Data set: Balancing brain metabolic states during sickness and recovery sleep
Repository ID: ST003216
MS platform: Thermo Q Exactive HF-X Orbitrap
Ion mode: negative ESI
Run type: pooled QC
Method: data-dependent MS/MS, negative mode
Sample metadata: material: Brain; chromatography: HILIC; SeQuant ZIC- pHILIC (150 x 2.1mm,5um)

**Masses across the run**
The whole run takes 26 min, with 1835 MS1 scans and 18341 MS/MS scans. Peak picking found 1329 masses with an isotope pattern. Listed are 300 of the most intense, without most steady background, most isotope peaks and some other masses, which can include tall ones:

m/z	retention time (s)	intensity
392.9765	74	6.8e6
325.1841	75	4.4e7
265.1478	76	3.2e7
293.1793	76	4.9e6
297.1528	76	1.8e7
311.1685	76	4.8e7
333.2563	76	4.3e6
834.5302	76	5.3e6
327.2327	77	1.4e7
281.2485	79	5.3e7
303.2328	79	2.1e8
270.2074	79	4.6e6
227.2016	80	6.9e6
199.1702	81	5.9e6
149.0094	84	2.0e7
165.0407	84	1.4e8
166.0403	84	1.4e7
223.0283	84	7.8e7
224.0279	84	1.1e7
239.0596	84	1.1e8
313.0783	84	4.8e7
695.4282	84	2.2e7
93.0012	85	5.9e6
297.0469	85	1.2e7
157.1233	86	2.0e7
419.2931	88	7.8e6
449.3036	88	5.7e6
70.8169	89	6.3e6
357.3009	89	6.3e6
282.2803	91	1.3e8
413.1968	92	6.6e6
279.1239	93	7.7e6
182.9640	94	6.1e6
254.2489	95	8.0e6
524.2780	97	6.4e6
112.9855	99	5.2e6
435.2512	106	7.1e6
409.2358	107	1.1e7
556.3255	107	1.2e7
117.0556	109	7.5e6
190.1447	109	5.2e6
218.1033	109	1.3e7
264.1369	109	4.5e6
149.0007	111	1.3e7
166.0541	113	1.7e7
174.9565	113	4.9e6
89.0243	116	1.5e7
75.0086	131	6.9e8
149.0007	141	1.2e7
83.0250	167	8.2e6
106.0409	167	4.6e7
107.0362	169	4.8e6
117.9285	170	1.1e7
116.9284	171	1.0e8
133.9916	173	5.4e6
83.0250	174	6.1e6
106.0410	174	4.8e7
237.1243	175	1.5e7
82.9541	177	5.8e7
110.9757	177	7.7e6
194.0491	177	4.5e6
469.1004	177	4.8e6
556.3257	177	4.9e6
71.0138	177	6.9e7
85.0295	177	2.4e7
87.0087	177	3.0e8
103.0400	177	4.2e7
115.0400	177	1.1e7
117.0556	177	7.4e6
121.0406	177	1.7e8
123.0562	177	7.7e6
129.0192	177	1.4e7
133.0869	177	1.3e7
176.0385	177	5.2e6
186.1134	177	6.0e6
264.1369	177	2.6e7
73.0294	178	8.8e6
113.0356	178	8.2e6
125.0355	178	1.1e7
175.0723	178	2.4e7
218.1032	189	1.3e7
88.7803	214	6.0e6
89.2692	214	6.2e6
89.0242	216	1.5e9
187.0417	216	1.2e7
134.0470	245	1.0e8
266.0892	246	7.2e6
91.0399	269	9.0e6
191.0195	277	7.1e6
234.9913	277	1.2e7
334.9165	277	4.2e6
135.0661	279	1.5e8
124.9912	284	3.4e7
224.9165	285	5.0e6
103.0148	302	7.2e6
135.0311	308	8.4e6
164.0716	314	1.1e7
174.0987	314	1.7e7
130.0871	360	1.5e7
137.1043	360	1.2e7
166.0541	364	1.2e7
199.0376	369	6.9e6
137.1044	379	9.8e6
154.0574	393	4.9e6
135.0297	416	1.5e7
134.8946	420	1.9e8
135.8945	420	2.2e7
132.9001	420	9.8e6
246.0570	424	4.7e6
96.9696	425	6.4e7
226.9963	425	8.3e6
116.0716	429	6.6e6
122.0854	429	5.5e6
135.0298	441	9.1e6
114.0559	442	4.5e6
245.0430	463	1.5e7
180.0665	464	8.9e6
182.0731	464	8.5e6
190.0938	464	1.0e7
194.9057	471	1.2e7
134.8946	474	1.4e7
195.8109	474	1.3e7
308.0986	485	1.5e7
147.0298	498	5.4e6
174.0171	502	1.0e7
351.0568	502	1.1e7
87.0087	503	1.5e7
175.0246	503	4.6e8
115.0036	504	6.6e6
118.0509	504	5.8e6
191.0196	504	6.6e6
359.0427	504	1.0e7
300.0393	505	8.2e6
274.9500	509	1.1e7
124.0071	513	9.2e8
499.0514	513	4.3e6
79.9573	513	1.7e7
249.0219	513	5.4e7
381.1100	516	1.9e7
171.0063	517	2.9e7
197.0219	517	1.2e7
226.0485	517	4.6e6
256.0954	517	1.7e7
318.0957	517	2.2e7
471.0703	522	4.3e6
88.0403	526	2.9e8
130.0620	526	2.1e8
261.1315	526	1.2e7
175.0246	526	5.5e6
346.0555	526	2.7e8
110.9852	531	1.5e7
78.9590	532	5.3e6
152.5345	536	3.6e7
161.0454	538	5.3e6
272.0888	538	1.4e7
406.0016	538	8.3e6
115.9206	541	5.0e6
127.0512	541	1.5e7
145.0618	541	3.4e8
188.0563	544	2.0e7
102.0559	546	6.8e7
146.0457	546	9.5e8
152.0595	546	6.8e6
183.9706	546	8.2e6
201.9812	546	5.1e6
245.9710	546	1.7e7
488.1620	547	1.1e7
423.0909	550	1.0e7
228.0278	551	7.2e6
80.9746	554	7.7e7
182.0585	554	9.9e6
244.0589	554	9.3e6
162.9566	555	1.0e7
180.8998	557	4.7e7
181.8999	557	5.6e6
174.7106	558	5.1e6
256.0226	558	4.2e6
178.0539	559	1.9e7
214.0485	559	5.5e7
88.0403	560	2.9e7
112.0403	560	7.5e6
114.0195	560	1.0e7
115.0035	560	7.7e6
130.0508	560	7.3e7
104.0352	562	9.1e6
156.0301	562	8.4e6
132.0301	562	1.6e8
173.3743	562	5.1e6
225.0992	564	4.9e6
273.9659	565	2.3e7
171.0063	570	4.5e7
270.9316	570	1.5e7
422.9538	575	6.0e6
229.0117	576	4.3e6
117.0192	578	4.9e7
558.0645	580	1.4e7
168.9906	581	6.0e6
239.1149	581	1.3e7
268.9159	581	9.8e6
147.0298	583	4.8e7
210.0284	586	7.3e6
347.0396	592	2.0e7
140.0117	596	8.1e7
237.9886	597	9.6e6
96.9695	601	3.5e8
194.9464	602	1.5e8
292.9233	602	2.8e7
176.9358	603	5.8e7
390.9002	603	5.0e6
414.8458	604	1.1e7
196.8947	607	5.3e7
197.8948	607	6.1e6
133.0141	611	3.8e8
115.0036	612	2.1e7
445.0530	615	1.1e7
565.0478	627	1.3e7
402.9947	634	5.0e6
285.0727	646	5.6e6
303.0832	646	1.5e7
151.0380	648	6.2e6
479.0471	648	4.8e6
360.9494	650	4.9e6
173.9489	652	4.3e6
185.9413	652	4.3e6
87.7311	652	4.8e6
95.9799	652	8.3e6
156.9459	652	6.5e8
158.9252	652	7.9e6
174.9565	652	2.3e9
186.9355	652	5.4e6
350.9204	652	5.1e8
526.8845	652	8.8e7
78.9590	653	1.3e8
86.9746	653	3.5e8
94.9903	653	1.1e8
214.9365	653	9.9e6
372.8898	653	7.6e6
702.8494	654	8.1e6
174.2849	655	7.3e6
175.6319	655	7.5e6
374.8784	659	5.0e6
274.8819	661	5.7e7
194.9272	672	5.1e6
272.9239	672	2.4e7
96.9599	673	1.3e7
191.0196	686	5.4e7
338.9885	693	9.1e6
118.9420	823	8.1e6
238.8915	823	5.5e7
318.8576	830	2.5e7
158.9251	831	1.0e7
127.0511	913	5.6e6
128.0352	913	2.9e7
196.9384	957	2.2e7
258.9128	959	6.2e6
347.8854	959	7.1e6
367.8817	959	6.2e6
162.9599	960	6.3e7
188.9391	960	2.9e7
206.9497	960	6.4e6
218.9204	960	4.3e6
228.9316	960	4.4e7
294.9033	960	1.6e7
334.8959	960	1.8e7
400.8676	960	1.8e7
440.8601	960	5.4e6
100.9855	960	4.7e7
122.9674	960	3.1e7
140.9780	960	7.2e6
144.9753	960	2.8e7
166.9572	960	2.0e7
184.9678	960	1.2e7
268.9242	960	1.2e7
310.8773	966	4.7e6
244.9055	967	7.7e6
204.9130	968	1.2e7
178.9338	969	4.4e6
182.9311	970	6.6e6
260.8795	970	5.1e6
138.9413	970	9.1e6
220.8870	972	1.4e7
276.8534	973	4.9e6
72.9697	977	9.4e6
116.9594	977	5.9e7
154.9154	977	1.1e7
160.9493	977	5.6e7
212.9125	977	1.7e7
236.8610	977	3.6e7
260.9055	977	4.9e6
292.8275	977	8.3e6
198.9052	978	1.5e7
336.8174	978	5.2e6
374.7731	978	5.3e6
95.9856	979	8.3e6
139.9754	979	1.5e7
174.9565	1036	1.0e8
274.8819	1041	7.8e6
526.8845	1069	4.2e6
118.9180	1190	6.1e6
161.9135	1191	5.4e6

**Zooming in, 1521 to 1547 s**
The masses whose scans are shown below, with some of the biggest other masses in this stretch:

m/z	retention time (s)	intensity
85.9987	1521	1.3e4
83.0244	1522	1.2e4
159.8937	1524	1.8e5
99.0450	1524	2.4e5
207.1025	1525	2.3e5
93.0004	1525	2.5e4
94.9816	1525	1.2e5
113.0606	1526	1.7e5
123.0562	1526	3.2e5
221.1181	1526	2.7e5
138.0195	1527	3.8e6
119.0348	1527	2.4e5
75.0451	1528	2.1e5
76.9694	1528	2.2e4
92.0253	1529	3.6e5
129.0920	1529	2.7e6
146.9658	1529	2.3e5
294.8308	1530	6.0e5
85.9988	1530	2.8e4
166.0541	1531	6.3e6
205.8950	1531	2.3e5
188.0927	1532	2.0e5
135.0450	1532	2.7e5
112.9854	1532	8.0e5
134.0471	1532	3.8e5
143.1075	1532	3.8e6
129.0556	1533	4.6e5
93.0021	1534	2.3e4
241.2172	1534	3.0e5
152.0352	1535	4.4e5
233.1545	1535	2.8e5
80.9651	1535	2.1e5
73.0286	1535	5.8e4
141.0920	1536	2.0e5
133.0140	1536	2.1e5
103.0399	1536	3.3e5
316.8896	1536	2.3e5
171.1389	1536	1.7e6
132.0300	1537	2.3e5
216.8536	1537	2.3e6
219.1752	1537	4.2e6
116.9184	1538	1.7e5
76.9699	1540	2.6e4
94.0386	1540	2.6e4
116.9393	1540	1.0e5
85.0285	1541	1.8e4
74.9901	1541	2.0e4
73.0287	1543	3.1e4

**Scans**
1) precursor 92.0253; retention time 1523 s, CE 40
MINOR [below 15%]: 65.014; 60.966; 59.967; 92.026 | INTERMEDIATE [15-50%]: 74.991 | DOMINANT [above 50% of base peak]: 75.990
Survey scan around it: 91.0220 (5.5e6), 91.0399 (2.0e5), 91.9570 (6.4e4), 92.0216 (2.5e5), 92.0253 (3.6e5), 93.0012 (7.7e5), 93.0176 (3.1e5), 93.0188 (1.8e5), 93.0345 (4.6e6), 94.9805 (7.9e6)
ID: Best ion formula, uncertain: C4H2N3-. This spectrum alone may not be enough to confirm it. Some main peaks are unassigned, so the spectrum may be mixed.

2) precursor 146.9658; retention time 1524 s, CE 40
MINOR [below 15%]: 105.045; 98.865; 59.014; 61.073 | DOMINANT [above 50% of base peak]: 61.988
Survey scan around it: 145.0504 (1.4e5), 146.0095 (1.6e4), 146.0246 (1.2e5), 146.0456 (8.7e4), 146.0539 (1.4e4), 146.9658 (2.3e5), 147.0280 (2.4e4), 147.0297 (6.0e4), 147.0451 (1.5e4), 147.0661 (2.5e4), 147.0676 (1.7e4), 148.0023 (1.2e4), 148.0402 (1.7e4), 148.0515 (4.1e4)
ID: No confident formula. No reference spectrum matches.

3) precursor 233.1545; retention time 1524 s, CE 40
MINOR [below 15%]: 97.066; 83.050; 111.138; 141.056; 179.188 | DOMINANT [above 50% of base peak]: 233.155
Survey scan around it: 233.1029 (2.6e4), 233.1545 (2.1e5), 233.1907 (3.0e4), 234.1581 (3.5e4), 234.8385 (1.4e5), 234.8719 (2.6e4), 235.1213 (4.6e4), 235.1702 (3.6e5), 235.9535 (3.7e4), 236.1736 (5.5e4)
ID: Ion formula C15H21O2-; adduct and structure open.

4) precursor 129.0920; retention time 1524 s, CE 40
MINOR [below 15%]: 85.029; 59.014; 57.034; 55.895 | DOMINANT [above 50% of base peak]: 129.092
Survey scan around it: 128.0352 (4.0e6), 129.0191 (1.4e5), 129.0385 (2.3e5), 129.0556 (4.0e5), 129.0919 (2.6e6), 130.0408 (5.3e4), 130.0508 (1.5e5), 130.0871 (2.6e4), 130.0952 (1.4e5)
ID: C7H13O2-; most likely C7H14O2 as [M-H]-. No structure assigned.
Assigned peaks: 129.092: C7H13O2- precursor | 85.029: C4H5O2- | 59.014: C2H3O2- | 57.034: C3H5O-
Candidates for C7H14O2 [M-H]-, with the chance of each: N-Butyl glycidyl ether, CCCCOCC1CO1, p=0.14 | something else, p=0.86

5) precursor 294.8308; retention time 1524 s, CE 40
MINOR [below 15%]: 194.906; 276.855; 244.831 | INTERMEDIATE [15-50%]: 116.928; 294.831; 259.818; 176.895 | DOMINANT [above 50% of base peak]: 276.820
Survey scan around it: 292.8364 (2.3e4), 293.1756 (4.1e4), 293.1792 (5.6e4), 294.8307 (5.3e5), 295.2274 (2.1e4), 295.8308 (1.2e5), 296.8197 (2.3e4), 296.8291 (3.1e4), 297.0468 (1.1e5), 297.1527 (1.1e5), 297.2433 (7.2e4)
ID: Likely inorganic or metal-containing ion.

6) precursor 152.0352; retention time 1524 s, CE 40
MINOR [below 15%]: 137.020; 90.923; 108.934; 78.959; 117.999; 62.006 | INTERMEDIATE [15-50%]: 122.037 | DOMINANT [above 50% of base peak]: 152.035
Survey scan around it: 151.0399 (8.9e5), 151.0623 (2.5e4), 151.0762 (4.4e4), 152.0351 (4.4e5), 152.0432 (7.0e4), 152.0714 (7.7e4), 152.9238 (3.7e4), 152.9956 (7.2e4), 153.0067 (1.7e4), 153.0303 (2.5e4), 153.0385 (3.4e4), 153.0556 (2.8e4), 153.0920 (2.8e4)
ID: C7H6NO3-; most likely C7H7NO3 as [M-H]-. No structure assigned.

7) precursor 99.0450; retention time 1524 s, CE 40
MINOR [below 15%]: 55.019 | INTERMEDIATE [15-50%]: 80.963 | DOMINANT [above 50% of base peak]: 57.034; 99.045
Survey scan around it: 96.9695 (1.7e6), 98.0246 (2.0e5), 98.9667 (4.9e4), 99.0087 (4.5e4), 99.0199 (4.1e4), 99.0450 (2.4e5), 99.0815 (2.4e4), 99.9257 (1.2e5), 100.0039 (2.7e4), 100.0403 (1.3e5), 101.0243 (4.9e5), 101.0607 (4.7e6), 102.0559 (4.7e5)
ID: C5H7O2-; most likely C5H8O2 as [M-H]-. No structure assigned.
Assigned peaks: 99.045: C5H7O2- precursor | 57.034: C3H5O- | 55.019: C3H3O-

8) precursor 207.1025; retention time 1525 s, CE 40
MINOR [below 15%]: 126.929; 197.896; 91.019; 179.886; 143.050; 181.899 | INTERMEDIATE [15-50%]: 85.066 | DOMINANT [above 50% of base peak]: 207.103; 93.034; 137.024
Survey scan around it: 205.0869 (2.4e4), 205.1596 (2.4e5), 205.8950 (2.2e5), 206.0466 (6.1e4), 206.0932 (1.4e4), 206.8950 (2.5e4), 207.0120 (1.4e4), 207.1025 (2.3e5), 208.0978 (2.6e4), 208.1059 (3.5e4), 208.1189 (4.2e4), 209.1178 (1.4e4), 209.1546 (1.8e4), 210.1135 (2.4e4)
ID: C12H15O3-; most likely C12H16O3 as [M-H]-. No structure assigned. Class: Benzene and substituted derivatives.
Assigned peaks: 207.103: C12H15O3- precursor | 143.050: C10H7O- | 137.024: C7H5O3- | 93.034: C6H5O- | 85.066: C5H9O-
Candidates for C12H16O3 [M-H]-, with the chance of each: Isoamyl salicylate, CC(C)CCOC(=O)c1ccccc1O, p=0.35 | Amyl salicylate, CCCCCOC(=O)c1ccccc1O, p=0.21 | 2-methylbutyl 2-hydroxybenzoate, CCC(C)COC(=O)c1ccccc1O, p=0.04 | something else, p=0.40

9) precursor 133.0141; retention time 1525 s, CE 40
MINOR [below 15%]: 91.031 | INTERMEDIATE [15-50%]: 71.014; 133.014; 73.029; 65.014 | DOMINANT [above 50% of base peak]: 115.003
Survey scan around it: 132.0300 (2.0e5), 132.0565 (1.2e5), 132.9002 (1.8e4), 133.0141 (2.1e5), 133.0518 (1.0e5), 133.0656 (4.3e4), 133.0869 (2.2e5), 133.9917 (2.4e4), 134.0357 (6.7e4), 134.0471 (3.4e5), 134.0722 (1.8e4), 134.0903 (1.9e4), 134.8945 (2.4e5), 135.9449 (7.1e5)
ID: Ion formula C4H5O5-; adduct and structure open.
Assigned peaks: 133.014: C4H5O5- precursor | 115.003: C4H3O4- | 71.014: C3H3O2-

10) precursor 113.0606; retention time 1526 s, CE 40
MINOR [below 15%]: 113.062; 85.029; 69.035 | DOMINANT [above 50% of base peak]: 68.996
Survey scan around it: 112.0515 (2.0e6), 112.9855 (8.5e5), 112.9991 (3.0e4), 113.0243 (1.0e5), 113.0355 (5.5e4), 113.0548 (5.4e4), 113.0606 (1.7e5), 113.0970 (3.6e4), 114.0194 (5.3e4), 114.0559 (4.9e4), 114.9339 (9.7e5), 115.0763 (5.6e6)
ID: C6H9O2-; most likely C6H10O2 as [M-H]-. No structure assigned. Some main peaks are unassigned, so the spectrum may be mixed. The spectrum may be mixed.

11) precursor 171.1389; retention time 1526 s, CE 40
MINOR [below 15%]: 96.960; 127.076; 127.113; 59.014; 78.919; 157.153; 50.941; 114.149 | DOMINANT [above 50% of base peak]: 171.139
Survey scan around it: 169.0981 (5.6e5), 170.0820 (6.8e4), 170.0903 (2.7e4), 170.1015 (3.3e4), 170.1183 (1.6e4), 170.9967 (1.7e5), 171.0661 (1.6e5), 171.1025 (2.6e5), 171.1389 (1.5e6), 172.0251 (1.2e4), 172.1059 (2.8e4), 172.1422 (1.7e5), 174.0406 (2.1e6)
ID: C10H19O2-; most likely C10H20O2 as [M-H]-. No structure assigned.
Assigned peaks: 171.139: C10H19O2- precursor | 127.113: C8H15O- | 127.076: C7H11O2- | 59.014: C2H3O2-

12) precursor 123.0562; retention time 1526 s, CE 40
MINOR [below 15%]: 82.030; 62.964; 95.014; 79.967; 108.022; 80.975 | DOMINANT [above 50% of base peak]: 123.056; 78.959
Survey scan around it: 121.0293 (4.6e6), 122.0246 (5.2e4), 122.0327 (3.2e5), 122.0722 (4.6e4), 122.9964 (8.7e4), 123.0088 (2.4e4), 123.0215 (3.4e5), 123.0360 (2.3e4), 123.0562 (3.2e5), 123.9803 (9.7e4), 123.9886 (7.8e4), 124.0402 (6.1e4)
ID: C6H7N2O-; most likely C6H8N2O as [M-H]-. No structure assigned. The spectrum may be mixed.

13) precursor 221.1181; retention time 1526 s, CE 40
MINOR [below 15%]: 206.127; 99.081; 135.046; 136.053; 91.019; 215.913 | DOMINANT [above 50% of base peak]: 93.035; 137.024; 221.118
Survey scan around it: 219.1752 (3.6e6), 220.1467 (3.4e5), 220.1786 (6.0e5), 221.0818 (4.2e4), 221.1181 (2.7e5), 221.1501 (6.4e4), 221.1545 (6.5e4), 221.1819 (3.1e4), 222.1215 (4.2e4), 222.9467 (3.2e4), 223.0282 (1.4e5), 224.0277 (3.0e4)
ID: Tentatively Hexyl salicylate, CCCCCCOC(=O)c1ccccc1O or a related isomer (C13H18O3, [M-H]-). Class: Benzene and substituted derivatives.
Assigned peaks: 221.118: C13H17O3- precursor | 137.024: C7H5O3- | 135.046: C8H7O2- | 99.081: C6H11O- | 93.035: C6H5O-
Candidates for C13H18O3 [M-H]-, with the chance of each: Hexyl salicylate, CCCCCCOC(=O)c1ccccc1O, p=0.41 | something else, p=0.59

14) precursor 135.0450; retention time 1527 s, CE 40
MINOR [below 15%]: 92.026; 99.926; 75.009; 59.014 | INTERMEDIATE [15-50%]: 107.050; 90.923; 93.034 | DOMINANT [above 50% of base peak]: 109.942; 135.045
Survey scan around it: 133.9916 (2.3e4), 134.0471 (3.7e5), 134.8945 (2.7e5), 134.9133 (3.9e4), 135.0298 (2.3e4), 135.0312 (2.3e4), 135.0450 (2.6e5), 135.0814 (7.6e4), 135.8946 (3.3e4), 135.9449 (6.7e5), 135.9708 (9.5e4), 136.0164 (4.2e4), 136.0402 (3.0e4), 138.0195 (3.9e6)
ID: C8H7O2-; most likely C8H8O2 as [M-H]-. No structure assigned. The spectrum may be mixed.

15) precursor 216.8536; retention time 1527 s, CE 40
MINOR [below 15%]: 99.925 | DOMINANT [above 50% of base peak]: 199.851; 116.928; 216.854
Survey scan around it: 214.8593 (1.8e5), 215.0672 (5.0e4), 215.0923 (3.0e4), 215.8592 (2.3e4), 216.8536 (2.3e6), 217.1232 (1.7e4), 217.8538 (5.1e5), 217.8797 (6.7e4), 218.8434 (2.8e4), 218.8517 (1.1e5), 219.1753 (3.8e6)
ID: Likely inorganic or metal-containing ion.

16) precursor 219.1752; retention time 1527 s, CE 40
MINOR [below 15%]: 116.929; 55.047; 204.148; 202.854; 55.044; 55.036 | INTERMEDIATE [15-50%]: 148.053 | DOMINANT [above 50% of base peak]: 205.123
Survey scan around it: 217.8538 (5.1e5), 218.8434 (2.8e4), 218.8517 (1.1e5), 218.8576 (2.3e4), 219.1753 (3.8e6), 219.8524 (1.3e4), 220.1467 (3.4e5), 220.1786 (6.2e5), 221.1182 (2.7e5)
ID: Best ion formula, uncertain: C15H23O-. Some main peaks are unassigned, so the spectrum may be mixed.

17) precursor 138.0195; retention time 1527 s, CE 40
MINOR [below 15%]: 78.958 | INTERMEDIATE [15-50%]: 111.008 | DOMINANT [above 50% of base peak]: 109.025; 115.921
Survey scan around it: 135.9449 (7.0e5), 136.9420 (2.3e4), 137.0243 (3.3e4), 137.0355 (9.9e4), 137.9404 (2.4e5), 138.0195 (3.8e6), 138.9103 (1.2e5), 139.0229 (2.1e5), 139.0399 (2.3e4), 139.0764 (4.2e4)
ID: C6H4NO3-; most likely C6H5NO3 as [M-H]-. No structure assigned. Some main peaks are unassigned, so the spectrum may be mixed.

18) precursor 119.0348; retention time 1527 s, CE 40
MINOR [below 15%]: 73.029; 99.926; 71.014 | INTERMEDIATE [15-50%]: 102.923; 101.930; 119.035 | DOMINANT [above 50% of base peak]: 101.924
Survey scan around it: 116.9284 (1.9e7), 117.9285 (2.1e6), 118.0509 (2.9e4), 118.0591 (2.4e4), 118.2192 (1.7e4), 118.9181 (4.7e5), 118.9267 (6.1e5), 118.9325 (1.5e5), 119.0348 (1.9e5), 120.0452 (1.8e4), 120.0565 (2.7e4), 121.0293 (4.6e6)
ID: Likely inorganic or metal-containing ion. The spectrum may be mixed.

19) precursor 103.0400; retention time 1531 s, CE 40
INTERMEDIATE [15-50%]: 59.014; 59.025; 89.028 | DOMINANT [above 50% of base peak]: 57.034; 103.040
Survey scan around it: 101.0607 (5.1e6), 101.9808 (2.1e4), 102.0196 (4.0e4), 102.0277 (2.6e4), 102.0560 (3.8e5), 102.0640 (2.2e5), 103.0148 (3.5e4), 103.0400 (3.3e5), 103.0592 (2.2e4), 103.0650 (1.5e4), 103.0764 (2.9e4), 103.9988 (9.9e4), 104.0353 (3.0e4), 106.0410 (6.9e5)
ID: Ion formula C4H7O3-; adduct and structure open.
Assigned peaks: 103.040: C4H7O3- precursor | 59.014: C2H3O2- | 57.034: C3H5O-

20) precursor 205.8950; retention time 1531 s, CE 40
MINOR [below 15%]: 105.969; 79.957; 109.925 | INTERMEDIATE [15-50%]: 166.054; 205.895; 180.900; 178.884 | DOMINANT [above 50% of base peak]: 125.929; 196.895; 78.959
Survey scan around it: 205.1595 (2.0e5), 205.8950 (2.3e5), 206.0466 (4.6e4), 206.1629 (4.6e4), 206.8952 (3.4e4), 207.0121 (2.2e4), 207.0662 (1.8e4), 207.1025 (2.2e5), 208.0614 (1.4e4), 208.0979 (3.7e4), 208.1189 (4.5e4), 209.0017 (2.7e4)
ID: Likely inorganic or metal-containing ion.

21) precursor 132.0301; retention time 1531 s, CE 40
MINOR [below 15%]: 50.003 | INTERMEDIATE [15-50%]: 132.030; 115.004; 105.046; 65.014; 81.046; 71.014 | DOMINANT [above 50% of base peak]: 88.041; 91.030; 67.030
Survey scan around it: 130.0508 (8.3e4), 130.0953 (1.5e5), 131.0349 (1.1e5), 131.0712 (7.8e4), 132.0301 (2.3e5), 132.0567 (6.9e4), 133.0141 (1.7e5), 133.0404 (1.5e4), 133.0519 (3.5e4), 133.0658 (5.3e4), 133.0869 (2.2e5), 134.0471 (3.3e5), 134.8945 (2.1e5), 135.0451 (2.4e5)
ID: Best ion formula, uncertain: C4H6NO4-. This spectrum alone may not be enough to confirm it.

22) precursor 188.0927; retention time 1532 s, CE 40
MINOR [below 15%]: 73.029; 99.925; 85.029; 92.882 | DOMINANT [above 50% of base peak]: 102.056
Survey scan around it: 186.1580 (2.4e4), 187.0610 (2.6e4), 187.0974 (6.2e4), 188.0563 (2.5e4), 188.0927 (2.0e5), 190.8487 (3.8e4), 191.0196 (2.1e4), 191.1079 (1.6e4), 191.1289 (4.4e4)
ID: C8H14NO4-; most likely C8H15NO4 as [M-H]-. No structure assigned. Class: Carboxylic acids and derivatives.
Assigned peaks: 102.056: C4H8NO2- | 85.029: C4H5O2- | 73.029: C3H5O2-
Candidates for C8H15NO4 [M-H]-, with the chance of each: 3-(2-carboxypropylamino)-2-methylpropanoic acid, CC(CNCC(C)C(=O)O)C(=O)O, p=0.29 | methyl 3-[(3-methoxy-3-oxopropyl)amino]propanoate, COC(=O)CCNCCC(=O)OC, p=0.05 | something else, p=0.66

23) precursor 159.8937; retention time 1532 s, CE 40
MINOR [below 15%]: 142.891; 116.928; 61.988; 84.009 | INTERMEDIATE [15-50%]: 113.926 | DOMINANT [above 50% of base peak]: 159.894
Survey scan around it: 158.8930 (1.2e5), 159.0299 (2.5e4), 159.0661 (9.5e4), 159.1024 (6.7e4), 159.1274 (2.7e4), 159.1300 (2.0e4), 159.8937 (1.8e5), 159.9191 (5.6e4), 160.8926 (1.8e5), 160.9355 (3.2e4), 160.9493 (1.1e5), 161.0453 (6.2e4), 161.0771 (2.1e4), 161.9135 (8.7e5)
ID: Likely inorganic or metal-containing ion.

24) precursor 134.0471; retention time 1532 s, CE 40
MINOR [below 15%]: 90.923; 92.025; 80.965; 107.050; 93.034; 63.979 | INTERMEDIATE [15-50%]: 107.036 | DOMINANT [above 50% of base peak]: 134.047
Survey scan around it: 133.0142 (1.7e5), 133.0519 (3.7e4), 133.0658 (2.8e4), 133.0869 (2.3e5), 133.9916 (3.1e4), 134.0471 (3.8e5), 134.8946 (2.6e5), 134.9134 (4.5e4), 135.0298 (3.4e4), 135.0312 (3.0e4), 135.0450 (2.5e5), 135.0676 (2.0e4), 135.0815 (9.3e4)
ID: Precursor loses HCN to 107.036. By mass alone: 107.036 C4H3N4-, 93.034 C6H5O-, 92.025 C4H2N3-. No confident formula. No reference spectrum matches.

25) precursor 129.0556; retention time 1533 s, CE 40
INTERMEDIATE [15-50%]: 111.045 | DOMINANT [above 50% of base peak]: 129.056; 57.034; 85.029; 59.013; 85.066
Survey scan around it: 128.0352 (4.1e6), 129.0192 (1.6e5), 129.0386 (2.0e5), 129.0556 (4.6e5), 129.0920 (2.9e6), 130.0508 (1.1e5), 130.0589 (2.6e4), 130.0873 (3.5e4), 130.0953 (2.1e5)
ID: Ion formula C6H9O3-; adduct and structure open.
Assigned peaks: 129.056: C6H9O3- precursor | 111.045: C6H7O2- | 85.066: C5H9O- | 85.029: C4H5O2- | 59.013: C2H3O2- | 57.034: C3H5O-

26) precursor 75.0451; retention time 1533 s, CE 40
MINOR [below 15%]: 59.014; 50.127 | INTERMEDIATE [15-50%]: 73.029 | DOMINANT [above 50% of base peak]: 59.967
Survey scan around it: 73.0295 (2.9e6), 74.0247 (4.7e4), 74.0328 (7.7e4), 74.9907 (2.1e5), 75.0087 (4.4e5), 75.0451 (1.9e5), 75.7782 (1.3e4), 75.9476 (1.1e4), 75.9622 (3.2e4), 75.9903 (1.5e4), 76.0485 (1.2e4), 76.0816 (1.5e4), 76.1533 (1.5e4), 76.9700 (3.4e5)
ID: C3H7O2-; most likely C3H8O2 as [M-H]-. No structure assigned. The spectrum may be mixed.

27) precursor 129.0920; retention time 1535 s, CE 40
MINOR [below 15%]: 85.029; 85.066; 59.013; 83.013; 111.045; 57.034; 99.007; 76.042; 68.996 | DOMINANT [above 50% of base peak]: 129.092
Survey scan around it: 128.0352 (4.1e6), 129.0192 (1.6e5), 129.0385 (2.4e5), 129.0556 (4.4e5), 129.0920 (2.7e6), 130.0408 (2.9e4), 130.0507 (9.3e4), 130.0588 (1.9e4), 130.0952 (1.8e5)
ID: C7H13O2-; most likely C7H14O2 as [M-H]-. No structure assigned. Class: Fatty Acyls.
Assigned peaks: 129.092: C7H13O2- precursor | 85.066: C5H9O- | 85.029: C4H5O2- | 59.013: C2H3O2- | 57.034: C3H5O-
Candidates for C7H14O2 [M-H]-, with the chance of each: 3,4-dimethyl valeric acid, CC(C)C(C)CC(=O)O, p=0.04 | 2-Ethyl-2-methylbutanoic acid, CCC(C)(CC)C(=O)O, p=0.04 | 2,2-Dimethylpentanoic acid, CCCC(C)(C)C(=O)O, p=0.04 | something else, p=0.88

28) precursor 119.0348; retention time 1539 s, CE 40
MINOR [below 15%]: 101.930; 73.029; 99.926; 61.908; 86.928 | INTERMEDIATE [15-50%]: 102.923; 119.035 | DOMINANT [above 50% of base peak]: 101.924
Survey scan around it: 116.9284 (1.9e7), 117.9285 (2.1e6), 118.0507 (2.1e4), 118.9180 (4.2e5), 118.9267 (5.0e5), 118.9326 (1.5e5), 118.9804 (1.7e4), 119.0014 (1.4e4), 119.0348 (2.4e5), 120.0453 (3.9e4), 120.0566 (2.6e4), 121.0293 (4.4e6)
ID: Likely inorganic or metal-containing ion. The spectrum may be mixed.

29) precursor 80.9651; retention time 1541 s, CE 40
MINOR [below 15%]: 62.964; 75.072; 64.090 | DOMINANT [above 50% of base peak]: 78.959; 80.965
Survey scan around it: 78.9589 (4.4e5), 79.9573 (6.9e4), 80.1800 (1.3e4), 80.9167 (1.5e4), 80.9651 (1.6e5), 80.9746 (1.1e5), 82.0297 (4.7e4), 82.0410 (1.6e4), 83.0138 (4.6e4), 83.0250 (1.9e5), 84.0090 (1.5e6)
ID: Likely inorganic or metal-containing ion.

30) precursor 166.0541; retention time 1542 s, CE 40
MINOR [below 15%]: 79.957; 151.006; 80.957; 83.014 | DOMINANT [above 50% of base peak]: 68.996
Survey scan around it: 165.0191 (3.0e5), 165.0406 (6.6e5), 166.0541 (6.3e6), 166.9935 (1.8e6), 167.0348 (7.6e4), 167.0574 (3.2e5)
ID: Best ion formula, uncertain: C5H12NO3S-. This scan alone may not settle the call. Some main peaks are unassigned, so the spectrum may be mixed.

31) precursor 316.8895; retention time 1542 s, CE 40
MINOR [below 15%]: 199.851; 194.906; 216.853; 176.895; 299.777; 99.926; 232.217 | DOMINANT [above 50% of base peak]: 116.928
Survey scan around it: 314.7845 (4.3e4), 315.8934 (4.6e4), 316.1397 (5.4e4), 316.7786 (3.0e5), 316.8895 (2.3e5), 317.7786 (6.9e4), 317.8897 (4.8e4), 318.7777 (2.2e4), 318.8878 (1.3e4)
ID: Likely inorganic or metal-containing ion. The spectrum may be mixed.

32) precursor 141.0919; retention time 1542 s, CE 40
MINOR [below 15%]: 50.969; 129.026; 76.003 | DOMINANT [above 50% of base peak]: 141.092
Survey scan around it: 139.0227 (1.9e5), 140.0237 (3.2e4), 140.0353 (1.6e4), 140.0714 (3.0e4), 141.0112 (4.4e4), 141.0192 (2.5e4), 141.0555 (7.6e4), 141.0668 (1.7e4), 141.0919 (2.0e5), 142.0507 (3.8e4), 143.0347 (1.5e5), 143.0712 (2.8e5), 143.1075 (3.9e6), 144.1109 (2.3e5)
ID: Ion formula C8H13O2-; adduct and structure open.

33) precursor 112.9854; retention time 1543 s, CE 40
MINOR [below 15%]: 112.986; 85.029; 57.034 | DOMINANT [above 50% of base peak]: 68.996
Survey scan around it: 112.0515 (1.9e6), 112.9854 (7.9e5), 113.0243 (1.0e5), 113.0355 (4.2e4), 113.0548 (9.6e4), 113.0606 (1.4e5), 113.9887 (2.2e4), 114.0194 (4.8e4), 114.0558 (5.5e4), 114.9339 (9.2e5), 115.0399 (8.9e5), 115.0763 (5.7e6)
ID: Likely Trifluoroacetic acid, O=C(O)C(F)(F)F (C2HF3O2, [M-H]-). Class: Carboxylic acids and derivatives.
Assigned peaks: 112.986: C2F3O2- precursor | 68.996: CF3-
Candidates for C2HF3O2 [M-H]-, with the chance of each: Trifluoroacetic acid, O=C(O)C(F)(F)F, p=0.82 | something else, p=0.18

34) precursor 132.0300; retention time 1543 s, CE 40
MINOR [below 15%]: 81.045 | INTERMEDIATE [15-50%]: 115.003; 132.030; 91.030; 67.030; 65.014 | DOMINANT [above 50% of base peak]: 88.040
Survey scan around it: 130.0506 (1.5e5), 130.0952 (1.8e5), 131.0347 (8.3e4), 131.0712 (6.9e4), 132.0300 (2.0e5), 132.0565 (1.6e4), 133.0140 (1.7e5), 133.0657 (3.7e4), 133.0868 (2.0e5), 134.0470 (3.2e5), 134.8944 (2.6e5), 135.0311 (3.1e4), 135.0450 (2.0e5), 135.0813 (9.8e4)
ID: Best ion formula, uncertain: C4H6NO4-. This spectrum alone may not be enough to confirm it.
Assigned peaks: 132.030: C4H6NO4- precursor | 115.003: C4H3O4- | 88.040: C3H6NO2-

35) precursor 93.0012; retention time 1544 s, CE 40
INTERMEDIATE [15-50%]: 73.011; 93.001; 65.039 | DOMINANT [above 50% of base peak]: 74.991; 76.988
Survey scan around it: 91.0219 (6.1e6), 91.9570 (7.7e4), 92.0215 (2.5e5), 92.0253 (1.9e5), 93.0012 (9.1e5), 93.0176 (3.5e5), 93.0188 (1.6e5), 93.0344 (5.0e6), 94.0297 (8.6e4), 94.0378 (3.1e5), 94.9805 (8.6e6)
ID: Best ion formula, uncertain: C2H5O2S-. Another ion of the same compound would help confirm this. The spectrum may be mixed.

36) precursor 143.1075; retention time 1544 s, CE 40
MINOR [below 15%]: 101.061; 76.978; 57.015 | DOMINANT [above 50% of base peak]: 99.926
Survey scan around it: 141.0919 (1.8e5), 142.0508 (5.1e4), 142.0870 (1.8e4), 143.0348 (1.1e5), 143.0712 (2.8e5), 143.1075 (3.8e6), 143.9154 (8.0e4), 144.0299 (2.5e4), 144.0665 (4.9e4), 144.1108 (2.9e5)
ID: Ion formula C8H15O2-; adduct and structure open. Some main peaks are unassigned, so the spectrum may be mixed.

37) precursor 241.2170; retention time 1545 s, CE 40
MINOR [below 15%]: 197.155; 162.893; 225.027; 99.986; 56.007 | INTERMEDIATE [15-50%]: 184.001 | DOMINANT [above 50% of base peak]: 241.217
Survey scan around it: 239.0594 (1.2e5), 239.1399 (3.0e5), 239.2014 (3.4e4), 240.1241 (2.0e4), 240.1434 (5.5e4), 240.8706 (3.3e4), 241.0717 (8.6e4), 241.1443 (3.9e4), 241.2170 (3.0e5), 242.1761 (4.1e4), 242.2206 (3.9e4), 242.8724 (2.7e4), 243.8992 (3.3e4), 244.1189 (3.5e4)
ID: C15H29O2-; most likely C15H30O2 as [M-H]-. No structure assigned.

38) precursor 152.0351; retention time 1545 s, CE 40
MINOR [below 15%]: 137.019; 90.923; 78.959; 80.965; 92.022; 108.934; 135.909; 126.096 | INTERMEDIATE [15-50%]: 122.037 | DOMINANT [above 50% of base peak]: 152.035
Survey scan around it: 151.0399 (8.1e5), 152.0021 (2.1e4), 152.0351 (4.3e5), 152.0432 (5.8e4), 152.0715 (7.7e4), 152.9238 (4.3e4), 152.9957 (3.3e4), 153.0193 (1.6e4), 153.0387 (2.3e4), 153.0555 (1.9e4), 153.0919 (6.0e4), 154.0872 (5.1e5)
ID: C7H6NO3-; most likely C7H7NO3 as [M-H]-. No structure assigned.

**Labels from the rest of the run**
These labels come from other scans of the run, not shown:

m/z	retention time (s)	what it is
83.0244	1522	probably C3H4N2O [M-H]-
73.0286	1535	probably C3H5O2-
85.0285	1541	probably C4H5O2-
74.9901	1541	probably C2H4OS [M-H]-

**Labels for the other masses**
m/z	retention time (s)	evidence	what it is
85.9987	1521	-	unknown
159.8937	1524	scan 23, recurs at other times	probably an inorganic or metal-containing ion (perhaps background, or a peak's tail)
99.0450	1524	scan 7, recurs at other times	probably C5H8O2 [M-H]- (perhaps background, or a peak's tail)
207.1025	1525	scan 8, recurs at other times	probably C12H16O3 [M-H]- (perhaps background, or a peak's tail)
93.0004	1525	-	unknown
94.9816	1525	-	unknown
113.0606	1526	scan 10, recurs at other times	probably C6H10O2 [M-H]- (the spectrum may be mixed) (perhaps background, or a peak's tail)
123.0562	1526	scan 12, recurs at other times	probably C6H8N2O [M-H]- (the spectrum may be mixed) (perhaps background, or a peak's tail)
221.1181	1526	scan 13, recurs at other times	tentatively Hexyl salicylate or an isomer, C13H18O3 [M-H]- (perhaps background, or a peak's tail)
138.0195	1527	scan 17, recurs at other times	probably C6H5NO3 [M-H]- (the spectrum may be mixed) (perhaps background, or a peak's tail)
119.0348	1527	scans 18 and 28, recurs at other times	probably an inorganic or metal-containing ion (perhaps background, or a peak's tail)
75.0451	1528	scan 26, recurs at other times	probably C3H8O2 [M-H]- (the spectrum may be mixed) (perhaps background, or a peak's tail)
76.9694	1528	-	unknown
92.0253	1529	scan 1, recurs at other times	tentatively C4H2N3- (the spectrum may be mixed) (perhaps background, or a peak's tail)
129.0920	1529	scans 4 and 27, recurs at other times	probably C7H14O2 [M-H]- (perhaps background, or a peak's tail)
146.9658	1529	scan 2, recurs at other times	unknown (perhaps background, or a peak's tail)
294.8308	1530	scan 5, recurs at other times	probably an inorganic or metal-containing ion (perhaps background, or a peak's tail)
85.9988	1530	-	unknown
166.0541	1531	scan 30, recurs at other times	tentatively C5H12NO3S- (the spectrum may be mixed) (perhaps background, or a peak's tail)
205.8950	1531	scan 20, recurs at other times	probably an inorganic or metal-containing ion (perhaps background, or a peak's tail)
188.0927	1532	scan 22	probably C8H15NO4 [M-H]-
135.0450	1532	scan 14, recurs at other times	probably C8H8O2 [M-H]- (the spectrum may be mixed) (perhaps background, or a peak's tail)
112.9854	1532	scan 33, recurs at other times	likely Trifluoroacetic acid, C2HF3O2 [M-H]-, usually a lab contaminant (perhaps background, or a peak's tail)
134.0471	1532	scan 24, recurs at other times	unknown (perhaps background, or a peak's tail)
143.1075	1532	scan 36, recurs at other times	probably C8H15O2- (the spectrum may be mixed) (perhaps background, or a peak's tail)
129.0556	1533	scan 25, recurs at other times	C6H9O3- (perhaps background, or a peak's tail)
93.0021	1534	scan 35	tentatively C2H5O2S- (the spectrum may be mixed)
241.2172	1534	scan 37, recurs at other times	probably C15H30O2 [M-H]- (perhaps background, or a peak's tail)
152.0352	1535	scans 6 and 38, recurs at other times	probably C7H7NO3 [M-H]- (perhaps background, or a peak's tail)
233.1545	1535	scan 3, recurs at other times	probably C15H21O2- (perhaps background, or a peak's tail)
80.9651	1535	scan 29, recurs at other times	probably an inorganic or metal-containing ion (perhaps background, or a peak's tail)
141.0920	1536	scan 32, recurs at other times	probably C8H13O2- (perhaps background, or a peak's tail)
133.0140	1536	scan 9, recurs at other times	C4H5O5- (perhaps background, or a peak's tail)
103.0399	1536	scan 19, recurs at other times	C4H7O3- (perhaps background, or a peak's tail)
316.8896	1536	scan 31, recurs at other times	probably an inorganic or metal-containing ion (perhaps background, or a peak's tail)
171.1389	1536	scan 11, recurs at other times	probably C10H20O2 [M-H]- (perhaps background, or a peak's tail)
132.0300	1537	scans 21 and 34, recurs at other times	tentatively C4H6NO4- (perhaps background, or a peak's tail)
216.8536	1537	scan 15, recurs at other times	probably an inorganic or metal-containing ion (perhaps background, or a peak's tail)
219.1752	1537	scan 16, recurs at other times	tentatively C15H23O- (the spectrum may be mixed) (perhaps background, or a peak's tail)
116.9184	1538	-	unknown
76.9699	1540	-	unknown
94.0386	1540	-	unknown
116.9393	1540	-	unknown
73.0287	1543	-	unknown